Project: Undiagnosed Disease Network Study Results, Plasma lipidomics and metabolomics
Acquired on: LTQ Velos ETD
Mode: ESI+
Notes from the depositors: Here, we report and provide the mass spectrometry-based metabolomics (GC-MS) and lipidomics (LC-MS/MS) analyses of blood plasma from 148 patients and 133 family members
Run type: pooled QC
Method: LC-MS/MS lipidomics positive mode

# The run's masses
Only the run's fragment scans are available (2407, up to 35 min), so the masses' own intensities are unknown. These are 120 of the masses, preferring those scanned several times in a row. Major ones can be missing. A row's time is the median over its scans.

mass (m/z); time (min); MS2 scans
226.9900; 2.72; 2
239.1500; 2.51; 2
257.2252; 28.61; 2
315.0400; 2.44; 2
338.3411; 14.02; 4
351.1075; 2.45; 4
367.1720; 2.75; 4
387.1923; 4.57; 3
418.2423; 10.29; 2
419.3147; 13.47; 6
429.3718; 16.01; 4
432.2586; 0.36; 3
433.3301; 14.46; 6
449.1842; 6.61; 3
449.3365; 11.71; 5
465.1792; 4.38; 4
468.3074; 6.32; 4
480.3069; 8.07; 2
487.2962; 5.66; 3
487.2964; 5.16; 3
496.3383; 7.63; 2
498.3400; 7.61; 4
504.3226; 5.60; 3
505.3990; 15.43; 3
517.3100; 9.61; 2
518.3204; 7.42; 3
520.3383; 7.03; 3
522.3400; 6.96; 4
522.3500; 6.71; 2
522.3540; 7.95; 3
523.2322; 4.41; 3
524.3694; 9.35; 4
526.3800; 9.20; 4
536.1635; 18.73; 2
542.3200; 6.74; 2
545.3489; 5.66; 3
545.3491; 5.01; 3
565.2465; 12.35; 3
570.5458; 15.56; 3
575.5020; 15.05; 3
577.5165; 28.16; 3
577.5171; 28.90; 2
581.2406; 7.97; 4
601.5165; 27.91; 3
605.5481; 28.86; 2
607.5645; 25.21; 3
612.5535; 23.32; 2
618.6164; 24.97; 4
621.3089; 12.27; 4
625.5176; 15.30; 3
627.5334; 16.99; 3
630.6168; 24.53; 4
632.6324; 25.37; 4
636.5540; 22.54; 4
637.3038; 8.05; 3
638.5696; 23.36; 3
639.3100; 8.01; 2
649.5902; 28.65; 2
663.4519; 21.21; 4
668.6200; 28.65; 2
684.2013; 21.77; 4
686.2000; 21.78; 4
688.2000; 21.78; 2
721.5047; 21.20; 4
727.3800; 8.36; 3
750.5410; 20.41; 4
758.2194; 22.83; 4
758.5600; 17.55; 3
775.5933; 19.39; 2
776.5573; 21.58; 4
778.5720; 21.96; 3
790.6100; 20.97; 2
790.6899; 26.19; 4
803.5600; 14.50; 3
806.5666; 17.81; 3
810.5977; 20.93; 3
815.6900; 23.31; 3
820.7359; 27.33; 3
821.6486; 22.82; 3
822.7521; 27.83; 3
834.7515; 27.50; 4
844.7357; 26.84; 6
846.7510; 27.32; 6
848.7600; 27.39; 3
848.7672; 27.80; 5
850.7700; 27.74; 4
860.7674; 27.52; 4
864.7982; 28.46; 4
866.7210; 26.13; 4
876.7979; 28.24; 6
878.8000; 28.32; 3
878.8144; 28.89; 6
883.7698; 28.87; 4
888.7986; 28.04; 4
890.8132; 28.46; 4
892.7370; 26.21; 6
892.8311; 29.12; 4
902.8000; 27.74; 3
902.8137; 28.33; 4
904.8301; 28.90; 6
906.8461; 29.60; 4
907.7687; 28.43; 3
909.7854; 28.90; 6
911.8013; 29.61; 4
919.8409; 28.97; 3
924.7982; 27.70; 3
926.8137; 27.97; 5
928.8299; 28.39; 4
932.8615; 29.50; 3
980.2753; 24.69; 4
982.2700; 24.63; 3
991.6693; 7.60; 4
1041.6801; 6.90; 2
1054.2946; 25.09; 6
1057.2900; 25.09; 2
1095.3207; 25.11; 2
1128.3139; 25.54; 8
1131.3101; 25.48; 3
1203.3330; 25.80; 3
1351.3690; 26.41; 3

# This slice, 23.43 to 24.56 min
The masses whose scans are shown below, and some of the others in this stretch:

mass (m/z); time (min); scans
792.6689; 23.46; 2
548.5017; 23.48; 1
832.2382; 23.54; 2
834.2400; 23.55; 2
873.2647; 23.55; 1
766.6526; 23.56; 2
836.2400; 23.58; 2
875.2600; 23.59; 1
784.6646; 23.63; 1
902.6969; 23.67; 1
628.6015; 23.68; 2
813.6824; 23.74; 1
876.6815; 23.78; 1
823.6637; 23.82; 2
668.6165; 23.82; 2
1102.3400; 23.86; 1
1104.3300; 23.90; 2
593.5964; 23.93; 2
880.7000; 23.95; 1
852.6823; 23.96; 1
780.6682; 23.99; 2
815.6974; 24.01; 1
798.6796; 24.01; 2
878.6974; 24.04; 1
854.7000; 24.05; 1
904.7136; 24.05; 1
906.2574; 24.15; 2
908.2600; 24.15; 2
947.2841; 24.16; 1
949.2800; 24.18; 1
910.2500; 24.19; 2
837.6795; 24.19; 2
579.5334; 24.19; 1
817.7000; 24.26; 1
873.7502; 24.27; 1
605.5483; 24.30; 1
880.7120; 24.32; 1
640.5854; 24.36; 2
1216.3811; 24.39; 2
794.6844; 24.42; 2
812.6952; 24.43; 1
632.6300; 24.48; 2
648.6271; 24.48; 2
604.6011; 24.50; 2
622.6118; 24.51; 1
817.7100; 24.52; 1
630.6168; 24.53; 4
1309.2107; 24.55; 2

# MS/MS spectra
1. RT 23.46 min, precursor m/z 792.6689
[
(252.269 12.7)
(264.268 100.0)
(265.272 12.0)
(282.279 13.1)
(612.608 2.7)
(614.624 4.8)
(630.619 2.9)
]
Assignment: Probably HexCer 42:2;O2, C48H91NO8, as [M+H-H2O]+.
Peaks: 614.624: C42H80NO+; 282.279: C18H36NO+; 264.268: C18H34N+; 252.269: C17H34N+

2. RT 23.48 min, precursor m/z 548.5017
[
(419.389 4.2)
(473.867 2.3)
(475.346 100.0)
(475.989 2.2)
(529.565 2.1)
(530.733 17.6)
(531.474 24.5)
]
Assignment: The ion is C35H66NO3+. This scan alone may not settle the call. Much of the strong signal is not assigned to this ion.

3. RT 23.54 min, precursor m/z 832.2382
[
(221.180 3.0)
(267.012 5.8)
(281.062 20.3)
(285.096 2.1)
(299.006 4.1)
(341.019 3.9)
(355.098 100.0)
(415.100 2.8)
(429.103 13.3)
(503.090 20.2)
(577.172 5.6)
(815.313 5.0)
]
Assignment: Reads as siloxane background ion. This scan alone may not settle the call.

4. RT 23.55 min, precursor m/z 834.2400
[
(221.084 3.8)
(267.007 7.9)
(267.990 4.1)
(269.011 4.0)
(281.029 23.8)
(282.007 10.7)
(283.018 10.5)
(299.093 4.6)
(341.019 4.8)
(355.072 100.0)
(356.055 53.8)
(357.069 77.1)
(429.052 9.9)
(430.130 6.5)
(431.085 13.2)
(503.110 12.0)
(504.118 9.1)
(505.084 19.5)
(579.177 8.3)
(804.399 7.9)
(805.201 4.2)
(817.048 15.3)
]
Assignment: Reads as siloxane background ion. This scan alone may not settle the call.

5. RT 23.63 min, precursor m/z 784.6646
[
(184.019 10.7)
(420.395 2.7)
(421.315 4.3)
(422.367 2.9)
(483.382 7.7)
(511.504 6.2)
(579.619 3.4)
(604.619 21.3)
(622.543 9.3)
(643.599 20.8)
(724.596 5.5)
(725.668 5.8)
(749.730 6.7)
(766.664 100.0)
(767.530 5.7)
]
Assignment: Tentative composition C46H90NO8+.

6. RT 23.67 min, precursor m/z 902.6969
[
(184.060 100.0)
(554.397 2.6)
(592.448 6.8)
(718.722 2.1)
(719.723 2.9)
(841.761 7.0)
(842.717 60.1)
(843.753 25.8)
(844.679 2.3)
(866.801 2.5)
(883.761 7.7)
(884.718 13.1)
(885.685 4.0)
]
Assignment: Probably PC O-46:7, C54H96NO7P, as [M+H]+. This scan alone may not settle the call.
Peaks: 592.448: C35H63NO4P+; 184.060: C8H10NO4+

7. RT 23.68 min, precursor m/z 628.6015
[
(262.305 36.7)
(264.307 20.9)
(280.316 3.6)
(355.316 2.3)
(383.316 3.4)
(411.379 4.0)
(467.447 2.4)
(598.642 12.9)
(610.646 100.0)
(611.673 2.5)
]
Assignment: The ion is C42H78NO2+. This scan alone may not settle the call. Much of the strong signal is not assigned to this ion.

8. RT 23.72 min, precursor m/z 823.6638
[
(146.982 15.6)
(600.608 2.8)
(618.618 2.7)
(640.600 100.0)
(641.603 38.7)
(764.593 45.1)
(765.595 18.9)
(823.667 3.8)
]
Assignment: Likely formula C46H93N2O6P ([M+Na]+, ion C46H93N2NaO6P+). Likely class: Sphingolipids.
Peaks: 823.667: C46H93N2NaO6P+ (precursor); 764.593: C43H84NNaO6P+; 146.982: C2H5NaO4P+

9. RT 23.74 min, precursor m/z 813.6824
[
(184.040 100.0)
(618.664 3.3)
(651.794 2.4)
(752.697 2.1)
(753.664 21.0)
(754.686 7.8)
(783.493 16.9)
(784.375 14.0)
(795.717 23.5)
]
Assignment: Tentative composition C47H94N2O6P+. This scan alone may not settle the call.

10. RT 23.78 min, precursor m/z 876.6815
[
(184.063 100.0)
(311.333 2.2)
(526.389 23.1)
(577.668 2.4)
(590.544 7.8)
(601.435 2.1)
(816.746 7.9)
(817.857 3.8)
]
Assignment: Tentative composition C52H95NO7P+. This scan alone may not settle the call.

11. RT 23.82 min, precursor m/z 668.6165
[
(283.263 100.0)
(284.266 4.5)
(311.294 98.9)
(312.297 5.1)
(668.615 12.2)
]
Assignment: Tentative composition C41H82NO5+.
Peaks: 668.615: C41H82NO5+ (precursor); 311.294: C20H39O2+; 283.263: C18H35O2+

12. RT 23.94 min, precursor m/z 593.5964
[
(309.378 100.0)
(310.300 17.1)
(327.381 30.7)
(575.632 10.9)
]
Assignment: The ion is C38H77N2O2+. This scan alone may not settle the call. Much of the strong signal is not assigned to this ion.

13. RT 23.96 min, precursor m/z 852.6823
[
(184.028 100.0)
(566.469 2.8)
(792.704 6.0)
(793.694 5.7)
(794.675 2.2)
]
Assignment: Tentative composition C50H95NO7P+. This scan alone may not settle the call.
Peaks: 184.028: C8H9O3P+•

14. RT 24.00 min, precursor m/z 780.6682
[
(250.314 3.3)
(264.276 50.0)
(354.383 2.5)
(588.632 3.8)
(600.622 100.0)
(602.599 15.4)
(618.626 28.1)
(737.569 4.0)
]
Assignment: Likely formula C47H91NO8 ([M+H-H2O]+, ion C47H90NO7+). Likely class: Sphingolipids. This scan alone may not settle the call.

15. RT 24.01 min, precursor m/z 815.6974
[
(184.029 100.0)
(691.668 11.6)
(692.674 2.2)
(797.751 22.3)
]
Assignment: Tentative composition C47H96N2O6P+.

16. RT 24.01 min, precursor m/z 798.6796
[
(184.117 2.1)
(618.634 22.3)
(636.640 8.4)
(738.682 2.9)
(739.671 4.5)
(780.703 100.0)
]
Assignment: The ion is C47H92NO8+. This scan alone may not settle the call. Much of the strong signal is not assigned to this ion.

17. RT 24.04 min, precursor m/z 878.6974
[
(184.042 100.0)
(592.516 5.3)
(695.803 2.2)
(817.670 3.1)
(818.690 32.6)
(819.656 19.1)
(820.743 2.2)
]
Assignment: Tentative composition C52H97NO7P+. This scan alone may not settle the call.

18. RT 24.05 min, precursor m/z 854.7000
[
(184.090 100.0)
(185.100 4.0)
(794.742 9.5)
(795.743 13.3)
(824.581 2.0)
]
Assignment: Tentative composition C50H97NO7P+. This scan alone may not settle the call.

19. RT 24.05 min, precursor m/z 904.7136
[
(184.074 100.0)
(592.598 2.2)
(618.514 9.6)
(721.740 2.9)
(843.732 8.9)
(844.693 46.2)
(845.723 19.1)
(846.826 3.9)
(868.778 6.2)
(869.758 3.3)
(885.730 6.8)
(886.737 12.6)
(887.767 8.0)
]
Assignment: Probably PC O-46:6, C54H98NO7P, as [M+H]+.
Peaks: 844.693: C52H95NO5P+; 184.074: C5H15NO4P+

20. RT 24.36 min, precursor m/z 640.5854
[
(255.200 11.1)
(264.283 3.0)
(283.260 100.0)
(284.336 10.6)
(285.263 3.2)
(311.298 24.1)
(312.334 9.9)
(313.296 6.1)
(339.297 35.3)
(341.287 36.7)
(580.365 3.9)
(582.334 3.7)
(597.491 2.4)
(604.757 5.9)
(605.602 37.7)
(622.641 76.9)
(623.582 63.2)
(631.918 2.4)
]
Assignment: Tentative composition C39H78NO5+.

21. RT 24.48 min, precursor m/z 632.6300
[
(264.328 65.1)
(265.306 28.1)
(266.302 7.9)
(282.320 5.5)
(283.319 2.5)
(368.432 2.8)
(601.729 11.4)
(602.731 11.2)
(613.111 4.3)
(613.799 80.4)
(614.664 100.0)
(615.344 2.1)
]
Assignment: The ion is C42H82NO2+. This scan alone may not settle the call. Much of the strong signal is not assigned to this ion.

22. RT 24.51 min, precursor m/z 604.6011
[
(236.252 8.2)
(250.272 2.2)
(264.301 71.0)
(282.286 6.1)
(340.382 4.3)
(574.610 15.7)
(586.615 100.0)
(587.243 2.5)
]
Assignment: The ion is C40H78NO2+. This scan alone may not settle the call. Much of the strong signal is not assigned to this ion.

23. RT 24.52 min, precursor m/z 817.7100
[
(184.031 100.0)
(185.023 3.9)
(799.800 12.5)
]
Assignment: Tentative composition C47H98N2O6P+. This scan alone may not settle the call.

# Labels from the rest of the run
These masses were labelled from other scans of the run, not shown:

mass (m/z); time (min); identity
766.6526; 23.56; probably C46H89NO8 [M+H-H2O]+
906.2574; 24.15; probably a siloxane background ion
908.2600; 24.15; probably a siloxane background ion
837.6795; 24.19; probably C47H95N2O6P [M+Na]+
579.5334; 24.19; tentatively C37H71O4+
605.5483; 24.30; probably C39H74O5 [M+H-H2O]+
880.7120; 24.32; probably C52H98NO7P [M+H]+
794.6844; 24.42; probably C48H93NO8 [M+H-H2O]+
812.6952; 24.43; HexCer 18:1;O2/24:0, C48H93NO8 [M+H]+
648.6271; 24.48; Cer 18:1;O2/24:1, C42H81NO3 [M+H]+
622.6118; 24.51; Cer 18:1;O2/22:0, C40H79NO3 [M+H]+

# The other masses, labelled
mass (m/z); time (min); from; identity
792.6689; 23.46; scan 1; likely HexCer 42:2;O2, C48H91NO8 [M+H-H2O]+
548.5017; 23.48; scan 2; probably C35H66NO3+ (the spectrum may be mixed)
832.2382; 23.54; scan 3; probably a siloxane background ion
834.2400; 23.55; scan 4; probably a siloxane background ion
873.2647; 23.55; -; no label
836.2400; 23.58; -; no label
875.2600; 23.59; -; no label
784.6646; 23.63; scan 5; tentatively C46H90NO8+
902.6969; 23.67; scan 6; likely PC O-46:7, C54H96NO7P [M+H]+
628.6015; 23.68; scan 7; probably C42H78NO2+ (the spectrum may be mixed)
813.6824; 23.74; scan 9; tentatively C47H94N2O6P+
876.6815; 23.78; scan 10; tentatively C52H95NO7P+
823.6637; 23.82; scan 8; probably C46H93N2O6P [M+Na]+
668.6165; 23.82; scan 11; tentatively C41H82NO5+
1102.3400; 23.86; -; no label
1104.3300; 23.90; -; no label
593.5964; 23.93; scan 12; probably C38H77N2O2+ (the spectrum may be mixed)
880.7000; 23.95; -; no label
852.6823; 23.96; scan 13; tentatively C50H95NO7P+
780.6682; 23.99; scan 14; probably C47H91NO8 [M+H-H2O]+
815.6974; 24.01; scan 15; tentatively C47H96N2O6P+
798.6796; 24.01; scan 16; probably C47H92NO8+ (the spectrum may be mixed)
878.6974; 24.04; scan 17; tentatively C52H97NO7P+
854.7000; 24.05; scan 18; tentatively C50H97NO7P+
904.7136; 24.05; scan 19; likely PC O-46:6, C54H98NO7P [M+H]+
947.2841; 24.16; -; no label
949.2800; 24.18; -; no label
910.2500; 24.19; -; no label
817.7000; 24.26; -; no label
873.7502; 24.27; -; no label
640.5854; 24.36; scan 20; tentatively C39H78NO5+
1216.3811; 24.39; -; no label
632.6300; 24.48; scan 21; probably C42H82NO2+ (the spectrum may be mixed)
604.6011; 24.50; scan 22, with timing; probably [M+H-H2O]+ of the molecule that gives 622.6118 (Cer 18:1;O2/22:0)
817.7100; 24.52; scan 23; tentatively C47H98N2O6P+
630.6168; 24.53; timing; probably [M+H-H2O]+ of the molecule that gives 648.6271 (Cer 18:1;O2/24:1)
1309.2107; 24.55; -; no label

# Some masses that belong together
- At 24.48 min, 2 masses probably come from one molecule, Cer 18:1;O2/24:1 (C42H81NO3): 648.6271 [M+H]+ and 630.6168 [M+H-H2O]+.
- At 24.51 min, 2 masses probably come from one molecule, Cer 18:1;O2/22:0 (C40H79NO3): 622.6118 [M+H]+ and 604.6011 [M+H-H2O]+.